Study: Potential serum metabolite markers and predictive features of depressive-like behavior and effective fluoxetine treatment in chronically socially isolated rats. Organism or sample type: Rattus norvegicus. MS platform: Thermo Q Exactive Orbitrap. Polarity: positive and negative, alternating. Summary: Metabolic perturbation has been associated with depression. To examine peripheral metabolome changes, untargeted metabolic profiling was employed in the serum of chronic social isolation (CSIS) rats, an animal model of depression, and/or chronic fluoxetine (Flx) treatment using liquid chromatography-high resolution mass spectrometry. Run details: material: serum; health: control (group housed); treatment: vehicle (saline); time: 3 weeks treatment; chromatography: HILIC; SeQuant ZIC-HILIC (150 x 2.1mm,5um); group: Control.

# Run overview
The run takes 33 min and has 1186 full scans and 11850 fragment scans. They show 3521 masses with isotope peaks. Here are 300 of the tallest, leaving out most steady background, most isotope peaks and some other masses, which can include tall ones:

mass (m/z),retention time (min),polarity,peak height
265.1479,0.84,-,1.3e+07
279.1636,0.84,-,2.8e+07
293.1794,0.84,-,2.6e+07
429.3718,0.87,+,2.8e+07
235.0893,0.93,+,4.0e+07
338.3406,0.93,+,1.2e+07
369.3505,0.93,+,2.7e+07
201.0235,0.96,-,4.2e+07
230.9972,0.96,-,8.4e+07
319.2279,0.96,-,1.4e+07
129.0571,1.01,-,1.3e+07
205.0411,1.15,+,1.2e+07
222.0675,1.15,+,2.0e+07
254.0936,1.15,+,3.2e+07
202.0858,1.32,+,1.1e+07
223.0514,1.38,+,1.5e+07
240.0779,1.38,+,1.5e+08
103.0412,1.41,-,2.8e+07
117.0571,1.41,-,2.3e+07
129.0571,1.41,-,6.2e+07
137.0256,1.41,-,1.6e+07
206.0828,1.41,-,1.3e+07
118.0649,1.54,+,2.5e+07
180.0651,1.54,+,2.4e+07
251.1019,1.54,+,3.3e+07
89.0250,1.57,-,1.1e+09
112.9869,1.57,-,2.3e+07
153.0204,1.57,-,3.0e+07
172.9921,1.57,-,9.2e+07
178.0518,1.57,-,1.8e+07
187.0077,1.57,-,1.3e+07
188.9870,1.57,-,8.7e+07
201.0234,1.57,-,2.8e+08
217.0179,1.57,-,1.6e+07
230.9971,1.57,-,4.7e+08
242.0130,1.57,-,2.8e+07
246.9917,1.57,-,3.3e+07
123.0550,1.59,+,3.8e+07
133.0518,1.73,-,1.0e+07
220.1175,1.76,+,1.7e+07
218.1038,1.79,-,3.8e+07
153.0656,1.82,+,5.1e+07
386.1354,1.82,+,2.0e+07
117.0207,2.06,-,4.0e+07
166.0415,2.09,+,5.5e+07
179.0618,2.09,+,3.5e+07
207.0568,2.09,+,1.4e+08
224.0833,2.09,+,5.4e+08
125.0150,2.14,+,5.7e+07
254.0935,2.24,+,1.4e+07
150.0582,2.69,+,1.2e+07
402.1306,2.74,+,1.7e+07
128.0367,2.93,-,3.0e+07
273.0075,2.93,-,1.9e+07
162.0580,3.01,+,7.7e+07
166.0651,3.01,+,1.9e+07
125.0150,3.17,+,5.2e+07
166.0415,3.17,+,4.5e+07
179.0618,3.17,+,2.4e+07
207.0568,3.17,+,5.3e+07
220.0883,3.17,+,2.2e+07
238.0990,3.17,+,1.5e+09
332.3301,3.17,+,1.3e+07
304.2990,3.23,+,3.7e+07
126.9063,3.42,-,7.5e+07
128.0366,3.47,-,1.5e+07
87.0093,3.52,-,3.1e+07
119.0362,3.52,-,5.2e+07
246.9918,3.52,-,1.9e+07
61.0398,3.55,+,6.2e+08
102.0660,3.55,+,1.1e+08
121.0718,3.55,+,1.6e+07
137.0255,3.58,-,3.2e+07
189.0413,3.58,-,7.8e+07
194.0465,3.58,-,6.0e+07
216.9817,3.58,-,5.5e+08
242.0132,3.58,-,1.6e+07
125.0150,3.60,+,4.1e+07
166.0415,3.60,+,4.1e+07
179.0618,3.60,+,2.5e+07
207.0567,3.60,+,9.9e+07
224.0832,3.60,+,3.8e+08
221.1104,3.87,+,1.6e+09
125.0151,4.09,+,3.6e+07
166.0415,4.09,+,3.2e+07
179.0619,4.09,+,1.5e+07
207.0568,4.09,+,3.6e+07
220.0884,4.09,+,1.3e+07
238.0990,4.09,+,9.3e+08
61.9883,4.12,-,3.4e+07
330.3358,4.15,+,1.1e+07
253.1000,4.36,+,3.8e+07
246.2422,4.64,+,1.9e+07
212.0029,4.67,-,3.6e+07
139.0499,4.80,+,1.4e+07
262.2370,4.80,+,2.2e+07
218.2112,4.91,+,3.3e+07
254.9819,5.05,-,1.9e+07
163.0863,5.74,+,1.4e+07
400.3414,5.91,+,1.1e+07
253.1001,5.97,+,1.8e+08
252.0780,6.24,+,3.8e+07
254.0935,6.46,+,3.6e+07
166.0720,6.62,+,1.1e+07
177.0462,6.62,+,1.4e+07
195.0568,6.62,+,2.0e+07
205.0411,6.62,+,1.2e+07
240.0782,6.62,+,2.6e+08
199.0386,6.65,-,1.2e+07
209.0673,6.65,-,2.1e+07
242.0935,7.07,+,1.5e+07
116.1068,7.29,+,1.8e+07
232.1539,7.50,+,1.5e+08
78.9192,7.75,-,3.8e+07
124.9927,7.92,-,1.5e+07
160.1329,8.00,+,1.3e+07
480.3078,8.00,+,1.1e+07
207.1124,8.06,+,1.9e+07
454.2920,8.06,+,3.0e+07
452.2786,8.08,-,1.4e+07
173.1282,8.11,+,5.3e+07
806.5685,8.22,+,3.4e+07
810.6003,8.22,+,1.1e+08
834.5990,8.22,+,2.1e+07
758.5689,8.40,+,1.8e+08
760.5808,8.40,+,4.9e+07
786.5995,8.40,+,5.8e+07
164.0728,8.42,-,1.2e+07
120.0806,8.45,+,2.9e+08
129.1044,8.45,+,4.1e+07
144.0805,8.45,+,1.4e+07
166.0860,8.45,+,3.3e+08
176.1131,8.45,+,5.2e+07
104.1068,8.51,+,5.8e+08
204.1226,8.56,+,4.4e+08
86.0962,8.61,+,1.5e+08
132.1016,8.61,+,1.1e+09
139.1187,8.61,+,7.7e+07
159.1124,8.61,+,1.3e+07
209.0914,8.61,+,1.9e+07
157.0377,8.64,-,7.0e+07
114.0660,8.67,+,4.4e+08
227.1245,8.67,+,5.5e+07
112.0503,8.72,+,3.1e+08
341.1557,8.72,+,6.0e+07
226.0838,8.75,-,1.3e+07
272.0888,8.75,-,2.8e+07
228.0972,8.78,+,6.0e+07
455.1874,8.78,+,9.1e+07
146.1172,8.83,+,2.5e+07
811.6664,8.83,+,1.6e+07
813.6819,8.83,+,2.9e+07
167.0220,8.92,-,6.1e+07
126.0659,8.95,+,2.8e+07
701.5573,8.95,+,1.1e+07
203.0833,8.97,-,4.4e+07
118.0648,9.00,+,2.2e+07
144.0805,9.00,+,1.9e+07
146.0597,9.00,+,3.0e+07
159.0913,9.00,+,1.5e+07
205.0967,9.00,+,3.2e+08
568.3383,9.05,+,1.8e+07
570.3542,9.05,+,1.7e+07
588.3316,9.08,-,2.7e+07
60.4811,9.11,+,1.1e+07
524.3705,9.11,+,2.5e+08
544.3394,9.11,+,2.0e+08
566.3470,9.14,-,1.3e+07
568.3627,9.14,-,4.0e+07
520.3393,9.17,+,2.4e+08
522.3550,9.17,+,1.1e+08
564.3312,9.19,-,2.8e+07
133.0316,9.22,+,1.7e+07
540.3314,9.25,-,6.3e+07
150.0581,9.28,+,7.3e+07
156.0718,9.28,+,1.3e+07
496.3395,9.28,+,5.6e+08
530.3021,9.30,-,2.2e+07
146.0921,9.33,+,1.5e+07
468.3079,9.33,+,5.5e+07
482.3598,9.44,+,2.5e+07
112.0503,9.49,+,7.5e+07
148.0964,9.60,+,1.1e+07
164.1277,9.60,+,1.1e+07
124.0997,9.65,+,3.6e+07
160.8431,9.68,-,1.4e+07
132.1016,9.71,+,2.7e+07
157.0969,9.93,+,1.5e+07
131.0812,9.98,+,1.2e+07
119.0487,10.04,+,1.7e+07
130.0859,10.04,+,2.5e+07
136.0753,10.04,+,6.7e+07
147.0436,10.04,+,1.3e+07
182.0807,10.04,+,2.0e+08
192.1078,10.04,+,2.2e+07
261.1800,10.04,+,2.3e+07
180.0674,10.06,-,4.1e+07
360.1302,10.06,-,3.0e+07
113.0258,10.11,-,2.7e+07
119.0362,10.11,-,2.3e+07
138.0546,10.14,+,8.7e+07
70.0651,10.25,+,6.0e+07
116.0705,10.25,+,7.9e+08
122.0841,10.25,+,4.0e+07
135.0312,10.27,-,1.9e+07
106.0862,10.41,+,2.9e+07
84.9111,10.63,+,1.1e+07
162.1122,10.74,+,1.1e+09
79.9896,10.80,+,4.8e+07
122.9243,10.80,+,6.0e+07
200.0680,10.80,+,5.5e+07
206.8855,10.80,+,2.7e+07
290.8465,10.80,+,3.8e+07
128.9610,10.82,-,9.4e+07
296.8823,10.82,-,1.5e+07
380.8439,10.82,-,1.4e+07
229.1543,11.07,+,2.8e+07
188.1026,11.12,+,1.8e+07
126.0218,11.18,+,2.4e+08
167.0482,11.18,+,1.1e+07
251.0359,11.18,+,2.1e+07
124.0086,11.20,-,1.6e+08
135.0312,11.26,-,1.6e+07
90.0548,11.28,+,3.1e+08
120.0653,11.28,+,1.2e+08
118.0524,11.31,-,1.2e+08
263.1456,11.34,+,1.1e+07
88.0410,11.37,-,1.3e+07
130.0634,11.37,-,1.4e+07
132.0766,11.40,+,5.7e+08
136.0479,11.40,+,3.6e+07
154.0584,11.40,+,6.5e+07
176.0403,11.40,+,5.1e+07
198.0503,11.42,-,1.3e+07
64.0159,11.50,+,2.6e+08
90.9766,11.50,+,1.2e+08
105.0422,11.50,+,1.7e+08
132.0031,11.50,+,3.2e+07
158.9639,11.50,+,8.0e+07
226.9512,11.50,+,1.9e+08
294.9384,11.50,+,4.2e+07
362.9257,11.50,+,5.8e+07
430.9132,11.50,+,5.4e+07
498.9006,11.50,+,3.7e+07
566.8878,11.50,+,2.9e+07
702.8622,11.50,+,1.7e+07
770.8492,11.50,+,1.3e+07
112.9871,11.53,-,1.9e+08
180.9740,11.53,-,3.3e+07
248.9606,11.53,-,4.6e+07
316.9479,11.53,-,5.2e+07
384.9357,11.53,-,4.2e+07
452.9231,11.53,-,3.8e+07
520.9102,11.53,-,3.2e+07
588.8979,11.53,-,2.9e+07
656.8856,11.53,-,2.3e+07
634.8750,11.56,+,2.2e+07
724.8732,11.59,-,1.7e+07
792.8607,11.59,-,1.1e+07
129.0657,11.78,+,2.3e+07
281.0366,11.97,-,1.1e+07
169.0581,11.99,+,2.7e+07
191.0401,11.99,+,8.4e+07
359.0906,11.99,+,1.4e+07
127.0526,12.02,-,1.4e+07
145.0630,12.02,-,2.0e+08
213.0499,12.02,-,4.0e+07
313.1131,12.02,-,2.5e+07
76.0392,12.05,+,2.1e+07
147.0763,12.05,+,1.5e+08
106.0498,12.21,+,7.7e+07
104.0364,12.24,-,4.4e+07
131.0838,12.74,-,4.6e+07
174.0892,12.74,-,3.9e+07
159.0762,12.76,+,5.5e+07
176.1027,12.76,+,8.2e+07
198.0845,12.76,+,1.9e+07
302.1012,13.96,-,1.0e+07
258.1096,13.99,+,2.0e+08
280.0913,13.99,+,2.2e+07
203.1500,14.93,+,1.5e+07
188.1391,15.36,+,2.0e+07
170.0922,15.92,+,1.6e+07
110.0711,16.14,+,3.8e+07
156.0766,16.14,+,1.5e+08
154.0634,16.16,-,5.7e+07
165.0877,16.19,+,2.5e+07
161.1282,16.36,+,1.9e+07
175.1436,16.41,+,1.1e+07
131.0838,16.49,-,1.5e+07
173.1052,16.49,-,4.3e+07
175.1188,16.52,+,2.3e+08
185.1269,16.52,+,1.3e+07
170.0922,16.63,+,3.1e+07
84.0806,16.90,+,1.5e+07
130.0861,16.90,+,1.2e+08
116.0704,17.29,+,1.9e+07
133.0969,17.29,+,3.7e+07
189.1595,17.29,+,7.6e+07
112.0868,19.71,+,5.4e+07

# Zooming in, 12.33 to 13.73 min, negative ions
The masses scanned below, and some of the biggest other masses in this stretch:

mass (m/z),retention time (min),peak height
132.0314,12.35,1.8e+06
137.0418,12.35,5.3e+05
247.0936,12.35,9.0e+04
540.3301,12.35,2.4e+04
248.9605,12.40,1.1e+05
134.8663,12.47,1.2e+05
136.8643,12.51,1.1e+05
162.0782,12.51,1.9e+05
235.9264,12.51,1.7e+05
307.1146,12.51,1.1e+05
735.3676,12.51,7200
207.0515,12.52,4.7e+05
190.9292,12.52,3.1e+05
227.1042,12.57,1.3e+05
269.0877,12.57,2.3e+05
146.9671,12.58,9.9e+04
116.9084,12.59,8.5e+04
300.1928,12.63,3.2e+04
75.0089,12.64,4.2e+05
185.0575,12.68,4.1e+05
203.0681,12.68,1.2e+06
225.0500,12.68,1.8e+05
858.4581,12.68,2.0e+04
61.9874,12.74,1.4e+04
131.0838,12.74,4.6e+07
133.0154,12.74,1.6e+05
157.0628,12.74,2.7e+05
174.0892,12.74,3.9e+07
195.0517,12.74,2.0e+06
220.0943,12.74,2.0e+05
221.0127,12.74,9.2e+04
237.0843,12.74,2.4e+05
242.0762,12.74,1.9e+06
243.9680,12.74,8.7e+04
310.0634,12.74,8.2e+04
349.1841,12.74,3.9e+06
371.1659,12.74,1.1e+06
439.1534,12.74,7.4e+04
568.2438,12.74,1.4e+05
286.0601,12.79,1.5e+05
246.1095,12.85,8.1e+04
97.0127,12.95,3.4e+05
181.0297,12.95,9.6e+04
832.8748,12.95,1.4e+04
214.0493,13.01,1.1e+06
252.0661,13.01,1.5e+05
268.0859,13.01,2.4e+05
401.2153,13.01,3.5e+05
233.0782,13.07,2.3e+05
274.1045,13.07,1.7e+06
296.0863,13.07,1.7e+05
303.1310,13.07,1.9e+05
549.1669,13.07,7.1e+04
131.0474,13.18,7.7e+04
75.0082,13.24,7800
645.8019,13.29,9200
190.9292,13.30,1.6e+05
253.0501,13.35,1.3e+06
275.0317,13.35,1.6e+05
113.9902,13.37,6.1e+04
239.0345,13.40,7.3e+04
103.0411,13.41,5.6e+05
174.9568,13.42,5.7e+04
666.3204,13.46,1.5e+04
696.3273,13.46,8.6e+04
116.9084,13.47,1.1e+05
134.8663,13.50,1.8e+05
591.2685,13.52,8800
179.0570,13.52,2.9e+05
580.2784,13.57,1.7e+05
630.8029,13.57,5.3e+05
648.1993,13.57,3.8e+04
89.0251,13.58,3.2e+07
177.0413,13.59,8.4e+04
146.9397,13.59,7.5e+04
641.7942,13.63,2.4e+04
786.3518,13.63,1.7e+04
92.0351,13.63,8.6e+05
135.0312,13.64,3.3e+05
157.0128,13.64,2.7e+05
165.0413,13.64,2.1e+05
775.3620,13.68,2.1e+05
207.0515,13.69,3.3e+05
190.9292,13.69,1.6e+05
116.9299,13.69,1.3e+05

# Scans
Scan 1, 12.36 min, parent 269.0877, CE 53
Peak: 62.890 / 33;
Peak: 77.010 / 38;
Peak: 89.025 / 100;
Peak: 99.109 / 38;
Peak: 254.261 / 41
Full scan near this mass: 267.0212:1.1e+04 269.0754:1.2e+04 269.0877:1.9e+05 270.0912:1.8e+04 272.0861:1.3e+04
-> Ion formula probably C9H17O9-. A better scan would help confirm this. Some main peaks are unassigned, so the spectrum may be mixed.

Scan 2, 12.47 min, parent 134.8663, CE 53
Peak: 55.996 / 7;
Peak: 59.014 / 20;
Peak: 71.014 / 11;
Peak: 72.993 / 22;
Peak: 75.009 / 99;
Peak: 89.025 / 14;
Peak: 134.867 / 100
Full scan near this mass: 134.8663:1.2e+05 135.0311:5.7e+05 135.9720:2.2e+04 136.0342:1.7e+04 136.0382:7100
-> Not annotated. The spectrum may be mixed.

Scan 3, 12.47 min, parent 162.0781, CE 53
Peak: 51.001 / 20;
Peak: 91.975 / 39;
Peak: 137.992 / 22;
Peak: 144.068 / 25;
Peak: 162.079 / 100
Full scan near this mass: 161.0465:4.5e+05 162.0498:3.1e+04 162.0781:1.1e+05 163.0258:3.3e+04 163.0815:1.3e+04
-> Ion formula probably C7H8N5-.

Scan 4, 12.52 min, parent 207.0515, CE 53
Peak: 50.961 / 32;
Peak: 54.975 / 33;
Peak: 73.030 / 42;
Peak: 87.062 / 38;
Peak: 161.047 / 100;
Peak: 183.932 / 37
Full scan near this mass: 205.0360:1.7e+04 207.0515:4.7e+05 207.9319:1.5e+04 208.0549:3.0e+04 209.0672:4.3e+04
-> Ion formula probably C7H11O7-. A better scan would help confirm this.
Fragment ions: 161.047 C6H9O5- (CH2O2 lost); 73.030 C3H5O2-

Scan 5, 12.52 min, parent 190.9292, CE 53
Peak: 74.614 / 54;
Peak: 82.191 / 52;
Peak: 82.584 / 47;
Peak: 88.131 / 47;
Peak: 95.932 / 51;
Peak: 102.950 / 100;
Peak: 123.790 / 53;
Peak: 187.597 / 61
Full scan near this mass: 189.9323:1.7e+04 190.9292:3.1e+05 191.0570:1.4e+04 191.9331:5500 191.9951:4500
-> Likely inorganic or metal-containing ion. A better scan would help confirm this.

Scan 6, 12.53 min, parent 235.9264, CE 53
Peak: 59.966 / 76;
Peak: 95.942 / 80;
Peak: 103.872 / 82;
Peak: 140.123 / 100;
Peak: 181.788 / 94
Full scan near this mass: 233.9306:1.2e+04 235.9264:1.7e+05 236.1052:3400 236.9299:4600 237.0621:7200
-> Likely inorganic or metal-containing ion.

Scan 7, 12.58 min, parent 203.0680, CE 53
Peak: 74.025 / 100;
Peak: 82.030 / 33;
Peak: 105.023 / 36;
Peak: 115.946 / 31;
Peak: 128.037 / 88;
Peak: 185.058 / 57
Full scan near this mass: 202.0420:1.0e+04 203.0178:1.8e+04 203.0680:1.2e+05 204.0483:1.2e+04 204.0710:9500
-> Ion C7H11N2O5-, likely [M-H]- of C7H12N2O5; structure open.
Fragment ions: 185.058 C7H9N2O4- (H2O lost); 128.037 C5H6NO3- (C2H5NO2 lost); 82.030 C4H4NO-; 74.025 C2H4NO2-
Possible structures for C7H12N2O5 [M-H]- (probability): Glutamylglycine, NC(CCC(=O)NCC(=O)O)C(=O)O (0.23); NC(CCC(=O)O)C(=O)NCC(=O)O (0.03); none of these (0.74)

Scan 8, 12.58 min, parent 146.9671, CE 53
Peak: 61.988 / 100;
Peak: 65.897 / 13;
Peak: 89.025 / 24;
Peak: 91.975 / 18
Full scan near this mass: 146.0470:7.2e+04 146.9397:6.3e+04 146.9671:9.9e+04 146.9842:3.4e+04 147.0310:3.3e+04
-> Likely inorganic or metal-containing ion. A better scan would help confirm this. The spectrum may be mixed.

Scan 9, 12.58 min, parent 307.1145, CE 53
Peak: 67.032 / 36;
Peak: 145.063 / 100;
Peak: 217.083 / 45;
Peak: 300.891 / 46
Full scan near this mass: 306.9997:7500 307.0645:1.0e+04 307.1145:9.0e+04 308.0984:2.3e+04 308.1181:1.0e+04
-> Ion formula probably C11H19N2O8-.
Fragment ions: 217.083 C8H13N2O5- (C3H6O3 lost); 145.063 C5H9N2O3-
Possible structures for C11H20N2O8 [M-H]- (probability): NC(=O)CCC(NCC1(O)OCC(O)C(O)C1O)C(=O)O (0.12); NC(C=O)CNC(=O)COC1OC(CO)C(O)C(O)C1O (0.04); none of these (0.84)

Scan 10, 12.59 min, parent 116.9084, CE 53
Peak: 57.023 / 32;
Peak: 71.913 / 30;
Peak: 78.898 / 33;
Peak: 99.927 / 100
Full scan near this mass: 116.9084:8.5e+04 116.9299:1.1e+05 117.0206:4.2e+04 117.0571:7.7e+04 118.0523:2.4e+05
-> Likely inorganic or metal-containing ion. The spectrum may be mixed.

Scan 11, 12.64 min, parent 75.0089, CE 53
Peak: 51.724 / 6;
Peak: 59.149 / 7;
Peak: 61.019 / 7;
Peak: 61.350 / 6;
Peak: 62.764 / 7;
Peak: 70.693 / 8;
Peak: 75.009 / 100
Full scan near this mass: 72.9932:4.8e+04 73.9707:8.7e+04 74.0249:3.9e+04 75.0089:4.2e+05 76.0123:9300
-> Ion formula probably C2H3O3-. May be an in-source fragment.

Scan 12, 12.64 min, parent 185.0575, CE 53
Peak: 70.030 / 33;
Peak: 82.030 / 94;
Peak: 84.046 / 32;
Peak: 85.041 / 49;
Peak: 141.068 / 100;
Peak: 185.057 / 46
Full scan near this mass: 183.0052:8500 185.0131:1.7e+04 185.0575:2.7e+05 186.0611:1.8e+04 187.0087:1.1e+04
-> Appears at about the same time as scan 7, which has this ion among its fragments, so it may be a piece broken off in the ion source. Going by this scan only: Ion C7H9N2O4-, likely [M-H]- of C7H10N2O4; structure open.
Fragment ions: 185.057 C7H9N2O4- (precursor); 141.068 C6H9N2O2- (CO2 lost); 85.041 C3H5N2O-; 84.046 C4H6NO-; 82.030 C4H4NO-; 70.030 C3H4NO-
Possible structures for C7H10N2O4 [M-H]- (probability): aspartyl-alanyl-diketopiperazine, CC1NC(=O)C(CC(=O)O)NC1=O (0.07); O=C(O)CCC1NC(=O)CNC1=O (0.03); none of these (0.90)

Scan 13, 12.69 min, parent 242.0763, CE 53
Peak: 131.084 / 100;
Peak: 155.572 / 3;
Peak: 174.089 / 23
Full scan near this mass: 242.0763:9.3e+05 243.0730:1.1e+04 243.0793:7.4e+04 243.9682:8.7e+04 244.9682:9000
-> Ion formula probably C7H13N3NaO5-. This ion alone may not settle the call.
Fragment ions: 174.089 C6H12N3O3- (CHNaO2 lost); 131.084 C5H11N2O2-

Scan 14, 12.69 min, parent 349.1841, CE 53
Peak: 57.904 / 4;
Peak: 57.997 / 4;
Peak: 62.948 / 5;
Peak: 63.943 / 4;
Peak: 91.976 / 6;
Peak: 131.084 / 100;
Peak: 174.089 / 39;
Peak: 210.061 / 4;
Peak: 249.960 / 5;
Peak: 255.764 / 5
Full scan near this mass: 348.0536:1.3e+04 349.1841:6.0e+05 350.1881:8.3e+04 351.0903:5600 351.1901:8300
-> The ion is C12H25N6O6-. A better scan would help confirm this.
Fragment ions: 174.089 C6H12N3O3-; 131.084 C5H11N2O2-

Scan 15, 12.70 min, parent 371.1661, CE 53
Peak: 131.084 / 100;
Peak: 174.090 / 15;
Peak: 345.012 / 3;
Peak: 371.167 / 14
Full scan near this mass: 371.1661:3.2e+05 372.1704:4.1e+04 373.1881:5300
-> The ion is C12H24N6NaO6-. This ion alone may not settle the call.

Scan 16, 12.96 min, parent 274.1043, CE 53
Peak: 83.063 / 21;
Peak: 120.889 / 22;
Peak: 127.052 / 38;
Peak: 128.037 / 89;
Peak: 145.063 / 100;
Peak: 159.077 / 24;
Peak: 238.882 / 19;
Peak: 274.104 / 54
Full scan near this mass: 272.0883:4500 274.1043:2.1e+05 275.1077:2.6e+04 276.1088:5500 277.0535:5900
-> The ion is C10H16N3O6-.
Fragment ions: 274.104 C10H16N3O6- (precursor); 145.063 C5H9N2O3-; 128.037 C5H6NO3-; 127.052 C5H7N2O2-; 83.063 C4H7N2-

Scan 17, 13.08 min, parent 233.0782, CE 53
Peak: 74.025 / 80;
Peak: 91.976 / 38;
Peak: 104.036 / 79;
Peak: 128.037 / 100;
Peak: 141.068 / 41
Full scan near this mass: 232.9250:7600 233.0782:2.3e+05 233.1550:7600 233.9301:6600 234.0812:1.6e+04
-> The ion is C8H13N2O6-.
Fragment ions: 141.068 C6H9N2O2- (C2H4O4 lost); 128.037 C5H6NO3-; 104.036 C3H6NO3-; 74.025 C2H4NO2-

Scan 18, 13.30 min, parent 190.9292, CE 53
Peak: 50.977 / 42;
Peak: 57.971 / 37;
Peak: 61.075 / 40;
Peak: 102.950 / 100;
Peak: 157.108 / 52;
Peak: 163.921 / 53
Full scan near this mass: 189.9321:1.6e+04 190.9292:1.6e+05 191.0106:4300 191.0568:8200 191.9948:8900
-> Likely inorganic or metal-containing ion.

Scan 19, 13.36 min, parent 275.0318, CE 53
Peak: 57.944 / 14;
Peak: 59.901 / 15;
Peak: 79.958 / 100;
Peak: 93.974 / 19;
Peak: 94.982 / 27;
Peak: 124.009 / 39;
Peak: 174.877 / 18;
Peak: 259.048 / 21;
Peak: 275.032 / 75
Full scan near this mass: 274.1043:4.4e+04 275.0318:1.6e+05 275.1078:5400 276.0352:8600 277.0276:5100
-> Likely inorganic or metal-containing ion.

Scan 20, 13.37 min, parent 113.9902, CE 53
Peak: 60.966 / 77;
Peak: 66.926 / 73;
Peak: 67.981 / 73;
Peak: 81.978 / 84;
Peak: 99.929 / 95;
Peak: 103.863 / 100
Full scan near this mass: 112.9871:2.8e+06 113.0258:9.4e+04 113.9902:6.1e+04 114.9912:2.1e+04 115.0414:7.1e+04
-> Likely inorganic or metal-containing ion.

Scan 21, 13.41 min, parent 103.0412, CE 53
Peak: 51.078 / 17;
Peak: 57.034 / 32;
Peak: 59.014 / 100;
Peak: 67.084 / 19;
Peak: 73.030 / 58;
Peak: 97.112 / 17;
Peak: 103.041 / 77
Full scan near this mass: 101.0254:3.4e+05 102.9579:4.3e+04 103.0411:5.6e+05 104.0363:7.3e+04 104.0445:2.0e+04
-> No annotation.

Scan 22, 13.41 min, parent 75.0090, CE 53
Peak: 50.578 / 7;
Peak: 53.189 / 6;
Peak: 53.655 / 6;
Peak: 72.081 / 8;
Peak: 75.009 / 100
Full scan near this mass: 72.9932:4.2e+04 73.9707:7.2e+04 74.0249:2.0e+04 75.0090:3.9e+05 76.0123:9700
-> The ion is C2H3O3-. A better scan would help confirm this.

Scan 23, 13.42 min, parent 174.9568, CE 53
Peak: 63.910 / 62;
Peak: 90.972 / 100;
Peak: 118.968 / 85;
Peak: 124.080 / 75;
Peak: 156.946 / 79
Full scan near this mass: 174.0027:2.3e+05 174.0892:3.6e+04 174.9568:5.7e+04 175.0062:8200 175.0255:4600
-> Ion formula probably CH5O6P2-. Some main peaks are unassigned, so the spectrum may be mixed.

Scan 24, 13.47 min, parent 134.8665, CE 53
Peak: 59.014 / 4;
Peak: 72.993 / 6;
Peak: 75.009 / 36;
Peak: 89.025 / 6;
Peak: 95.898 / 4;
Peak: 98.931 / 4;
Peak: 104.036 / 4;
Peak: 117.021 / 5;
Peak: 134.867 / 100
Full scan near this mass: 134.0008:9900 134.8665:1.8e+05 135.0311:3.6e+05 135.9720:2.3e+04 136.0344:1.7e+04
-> No confident match or formula. The spectrum may be mixed.

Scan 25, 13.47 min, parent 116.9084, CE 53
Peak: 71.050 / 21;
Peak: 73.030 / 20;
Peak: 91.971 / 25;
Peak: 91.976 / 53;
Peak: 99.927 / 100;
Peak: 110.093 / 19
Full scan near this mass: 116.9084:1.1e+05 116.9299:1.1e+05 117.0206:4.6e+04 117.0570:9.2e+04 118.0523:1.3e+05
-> Likely inorganic or metal-containing ion. A better scan would help confirm this. The spectrum may be mixed.

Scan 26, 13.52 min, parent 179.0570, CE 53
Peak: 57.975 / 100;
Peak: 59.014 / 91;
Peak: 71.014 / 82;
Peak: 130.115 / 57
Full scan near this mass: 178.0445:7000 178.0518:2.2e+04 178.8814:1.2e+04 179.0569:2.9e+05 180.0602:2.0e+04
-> Ion formula probably C7H7N4O2-. A better scan would help confirm this.
Fragment ions: 71.014 C3H3O2-; 59.014 C2H3O2-

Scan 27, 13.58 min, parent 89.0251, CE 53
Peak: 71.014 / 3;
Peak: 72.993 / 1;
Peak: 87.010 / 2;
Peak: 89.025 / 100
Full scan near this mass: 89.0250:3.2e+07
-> Ion C3H5O3-, likely [M-H]- of C3H6O3; structure open.
Fragment ions: 89.025 C3H5O3- (precursor); 72.993 C2HO3- (CH4 lost); 71.014 C3H3O2- (H2O lost)
Possible structures for C3H6O3 [M-H]- (probability): Lactic acid, CC(O)C(=O)O (0.17); 1,1-dihydroxypropan-2-one, CC(=O)C(O)O (0.08); Dihydroxyacetone, O=C(CO)CO (0.06); prop-2-ene-1,1,2-triol, C=C(O)C(O)O (0.05); 3,3-dihydroxypropanal, O=CCC(O)O (0.04); none of these (0.60)

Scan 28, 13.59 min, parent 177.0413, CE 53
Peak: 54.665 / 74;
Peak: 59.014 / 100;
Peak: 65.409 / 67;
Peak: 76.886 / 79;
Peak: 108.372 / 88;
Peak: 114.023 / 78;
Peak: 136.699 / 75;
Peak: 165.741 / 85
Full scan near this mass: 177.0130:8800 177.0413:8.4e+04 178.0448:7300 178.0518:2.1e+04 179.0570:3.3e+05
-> Ion formula probably C7H5N4O2-. Some main peaks are unassigned, so the spectrum may be mixed.

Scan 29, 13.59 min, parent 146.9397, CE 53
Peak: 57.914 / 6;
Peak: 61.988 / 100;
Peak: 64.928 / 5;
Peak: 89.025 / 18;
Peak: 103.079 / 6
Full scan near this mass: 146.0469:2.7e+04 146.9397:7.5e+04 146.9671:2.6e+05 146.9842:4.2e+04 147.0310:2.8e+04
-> Likely inorganic or metal-containing ion. The spectrum may be mixed.

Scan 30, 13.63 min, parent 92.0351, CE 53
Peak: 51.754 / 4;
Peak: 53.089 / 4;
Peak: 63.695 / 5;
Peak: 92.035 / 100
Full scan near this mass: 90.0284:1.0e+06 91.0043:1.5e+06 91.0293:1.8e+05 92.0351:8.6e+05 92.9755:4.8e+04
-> The ion is C2H6NO3-. A better scan would help confirm this.

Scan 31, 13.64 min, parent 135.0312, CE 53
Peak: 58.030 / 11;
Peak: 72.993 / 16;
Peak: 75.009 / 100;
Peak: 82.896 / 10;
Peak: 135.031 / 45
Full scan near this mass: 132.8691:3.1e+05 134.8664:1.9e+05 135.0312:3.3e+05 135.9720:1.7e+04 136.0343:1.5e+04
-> Ion formula probably C5H3N4O-.

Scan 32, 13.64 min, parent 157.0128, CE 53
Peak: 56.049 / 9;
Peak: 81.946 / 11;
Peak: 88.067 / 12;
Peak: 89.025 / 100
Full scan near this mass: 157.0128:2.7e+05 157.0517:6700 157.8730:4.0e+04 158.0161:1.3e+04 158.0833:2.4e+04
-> Ion formula probably C5H2N4NaO-. This ion alone may not settle the call. Some main peaks are unassigned, so the spectrum may be mixed.

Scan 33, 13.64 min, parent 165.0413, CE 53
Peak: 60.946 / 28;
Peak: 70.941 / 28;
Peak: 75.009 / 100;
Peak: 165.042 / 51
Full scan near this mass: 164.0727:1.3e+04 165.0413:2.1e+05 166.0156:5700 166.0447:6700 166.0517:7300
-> Ion formula probably C6H5N4O2-. Some main peaks are unassigned, so the spectrum may be mixed.

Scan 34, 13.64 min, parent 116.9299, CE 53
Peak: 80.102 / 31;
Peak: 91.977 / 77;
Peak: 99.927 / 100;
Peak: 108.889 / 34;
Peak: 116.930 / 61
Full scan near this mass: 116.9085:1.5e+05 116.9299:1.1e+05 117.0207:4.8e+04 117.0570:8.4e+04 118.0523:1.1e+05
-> Likely inorganic or metal-containing ion. The spectrum may be mixed.

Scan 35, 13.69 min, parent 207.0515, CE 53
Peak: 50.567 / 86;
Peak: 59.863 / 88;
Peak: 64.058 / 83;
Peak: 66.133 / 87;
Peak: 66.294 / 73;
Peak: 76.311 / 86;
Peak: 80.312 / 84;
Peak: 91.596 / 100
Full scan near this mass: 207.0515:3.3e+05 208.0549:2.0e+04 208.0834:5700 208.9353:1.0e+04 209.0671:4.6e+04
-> Ion formula probably C7H11O7-. A better scan would help confirm this. Some main peaks are unassigned, so the spectrum may be mixed.

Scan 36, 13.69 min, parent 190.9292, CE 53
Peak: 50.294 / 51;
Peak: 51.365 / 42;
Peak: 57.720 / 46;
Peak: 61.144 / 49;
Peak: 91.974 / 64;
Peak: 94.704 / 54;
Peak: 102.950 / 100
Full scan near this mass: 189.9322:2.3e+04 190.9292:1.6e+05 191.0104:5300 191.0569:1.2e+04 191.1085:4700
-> Likely inorganic or metal-containing ion. A better scan would help confirm this.

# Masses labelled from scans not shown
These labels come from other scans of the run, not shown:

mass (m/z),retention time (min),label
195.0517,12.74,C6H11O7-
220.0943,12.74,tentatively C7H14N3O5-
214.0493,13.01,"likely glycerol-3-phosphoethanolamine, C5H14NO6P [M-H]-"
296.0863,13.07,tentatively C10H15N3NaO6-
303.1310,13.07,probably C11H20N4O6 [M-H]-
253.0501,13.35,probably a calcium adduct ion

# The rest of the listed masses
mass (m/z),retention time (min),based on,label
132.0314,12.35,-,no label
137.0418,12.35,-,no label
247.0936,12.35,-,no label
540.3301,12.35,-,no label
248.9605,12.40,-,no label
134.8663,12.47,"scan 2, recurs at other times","no label (perhaps background, or a peak's tail)"
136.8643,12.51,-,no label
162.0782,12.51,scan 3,tentatively C7H8N5-
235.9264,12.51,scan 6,probably an inorganic or metal-containing ion
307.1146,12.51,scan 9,tentatively C11H19N2O8-
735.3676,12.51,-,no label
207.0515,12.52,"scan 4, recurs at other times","tentatively C7H11O7- (perhaps background, or a peak's tail)"
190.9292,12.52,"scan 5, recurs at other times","probably an inorganic or metal-containing ion (perhaps background, or a peak's tail)"
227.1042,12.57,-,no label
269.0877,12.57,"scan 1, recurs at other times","tentatively C9H17O9- (the spectrum may be mixed) (perhaps background, or a peak's tail)"
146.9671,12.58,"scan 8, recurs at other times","probably an inorganic or metal-containing ion (perhaps background, or a peak's tail)"
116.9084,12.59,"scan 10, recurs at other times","probably an inorganic or metal-containing ion (perhaps background, or a peak's tail)"
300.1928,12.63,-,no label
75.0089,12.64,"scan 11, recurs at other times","tentatively C2H3O3- (perhaps background, or a peak's tail)"
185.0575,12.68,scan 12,probably C7H10N2O4 [M-H]-
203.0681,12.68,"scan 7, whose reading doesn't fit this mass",no label
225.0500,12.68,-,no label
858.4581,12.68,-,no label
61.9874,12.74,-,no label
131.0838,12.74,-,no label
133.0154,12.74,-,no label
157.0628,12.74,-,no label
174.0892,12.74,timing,probably [M-H]- of the molecule that gives 220.0943 (tentatively C6H13N3O3)
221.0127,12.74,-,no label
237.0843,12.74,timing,probably [M+NO3]- of the molecule that gives 220.0943 (tentatively C6H13N3O3)
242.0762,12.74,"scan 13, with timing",probably [M-H+HCOONa]- of the molecule that gives 220.0943 (tentatively C6H13N3O3)
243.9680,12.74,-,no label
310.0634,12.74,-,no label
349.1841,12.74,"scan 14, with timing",probably [2M-H]- of the molecule that gives 220.0943 (tentatively C6H13N3O3)
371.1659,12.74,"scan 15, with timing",probably [2M+Na-2H]- of the molecule that gives 220.0943 (tentatively C6H13N3O3)
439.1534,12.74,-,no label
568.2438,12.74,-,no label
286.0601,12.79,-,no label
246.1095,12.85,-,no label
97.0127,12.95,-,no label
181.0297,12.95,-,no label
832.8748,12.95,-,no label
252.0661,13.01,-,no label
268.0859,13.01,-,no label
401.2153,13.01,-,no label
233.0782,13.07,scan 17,C8H13N2O6-
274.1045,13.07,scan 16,C10H16N3O6-
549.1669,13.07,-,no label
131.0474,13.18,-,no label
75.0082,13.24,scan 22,probably C2H3O3-
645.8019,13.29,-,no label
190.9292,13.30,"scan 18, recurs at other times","probably an inorganic or metal-containing ion (perhaps background, or a peak's tail)"
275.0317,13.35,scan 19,probably an inorganic or metal-containing ion
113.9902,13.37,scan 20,probably an inorganic or metal-containing ion
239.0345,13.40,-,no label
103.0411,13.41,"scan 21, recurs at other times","no label (perhaps background, or a peak's tail)"
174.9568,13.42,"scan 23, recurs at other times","tentatively CH5O6P2- (the spectrum may be mixed) (perhaps background, or a peak's tail)"
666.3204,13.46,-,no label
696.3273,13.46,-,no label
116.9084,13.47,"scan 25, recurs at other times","probably an inorganic or metal-containing ion (perhaps background, or a peak's tail)"
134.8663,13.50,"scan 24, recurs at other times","no label (perhaps background, or a peak's tail)"
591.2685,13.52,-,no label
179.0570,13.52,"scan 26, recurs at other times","tentatively C7H7N4O2- (perhaps background, or a peak's tail)"
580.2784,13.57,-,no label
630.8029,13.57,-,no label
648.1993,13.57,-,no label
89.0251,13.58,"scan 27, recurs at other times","probably C3H6O3 [M-H]- (perhaps background, or a peak's tail)"
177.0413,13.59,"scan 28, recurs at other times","tentatively C7H5N4O2- (the spectrum may be mixed) (perhaps background, or a peak's tail)"
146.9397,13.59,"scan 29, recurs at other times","probably an inorganic or metal-containing ion (perhaps background, or a peak's tail)"
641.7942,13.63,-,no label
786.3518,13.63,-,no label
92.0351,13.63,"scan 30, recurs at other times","probably C2H6NO3- (perhaps background, or a peak's tail)"
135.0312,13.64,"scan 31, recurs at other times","tentatively C5H3N4O- (perhaps background, or a peak's tail)"
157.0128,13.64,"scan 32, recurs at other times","tentatively C5H2N4NaO- (the spectrum may be mixed) (perhaps background, or a peak's tail)"
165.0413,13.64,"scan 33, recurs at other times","tentatively C6H5N4O2- (the spectrum may be mixed) (perhaps background, or a peak's tail)"
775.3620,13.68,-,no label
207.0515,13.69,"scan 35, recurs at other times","tentatively C7H11O7- (the spectrum may be mixed) (perhaps background, or a peak's tail)"
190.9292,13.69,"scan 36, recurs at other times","probably an inorganic or metal-containing ion (perhaps background, or a peak's tail)"
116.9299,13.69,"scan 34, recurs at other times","probably an inorganic or metal-containing ion (perhaps background, or a peak's tail)"

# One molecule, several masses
- At 12.74 min, 6 masses probably come from one molecule, C6H13N3O3: 220.0943 [M+HCOO]-, 174.0892 [M-H]-, 237.0843 [M+NO3]-, 242.0762 [M-H+HCOONa]-, 349.1841 [2M-H]- and 371.1659 [2M+Na-2H]-.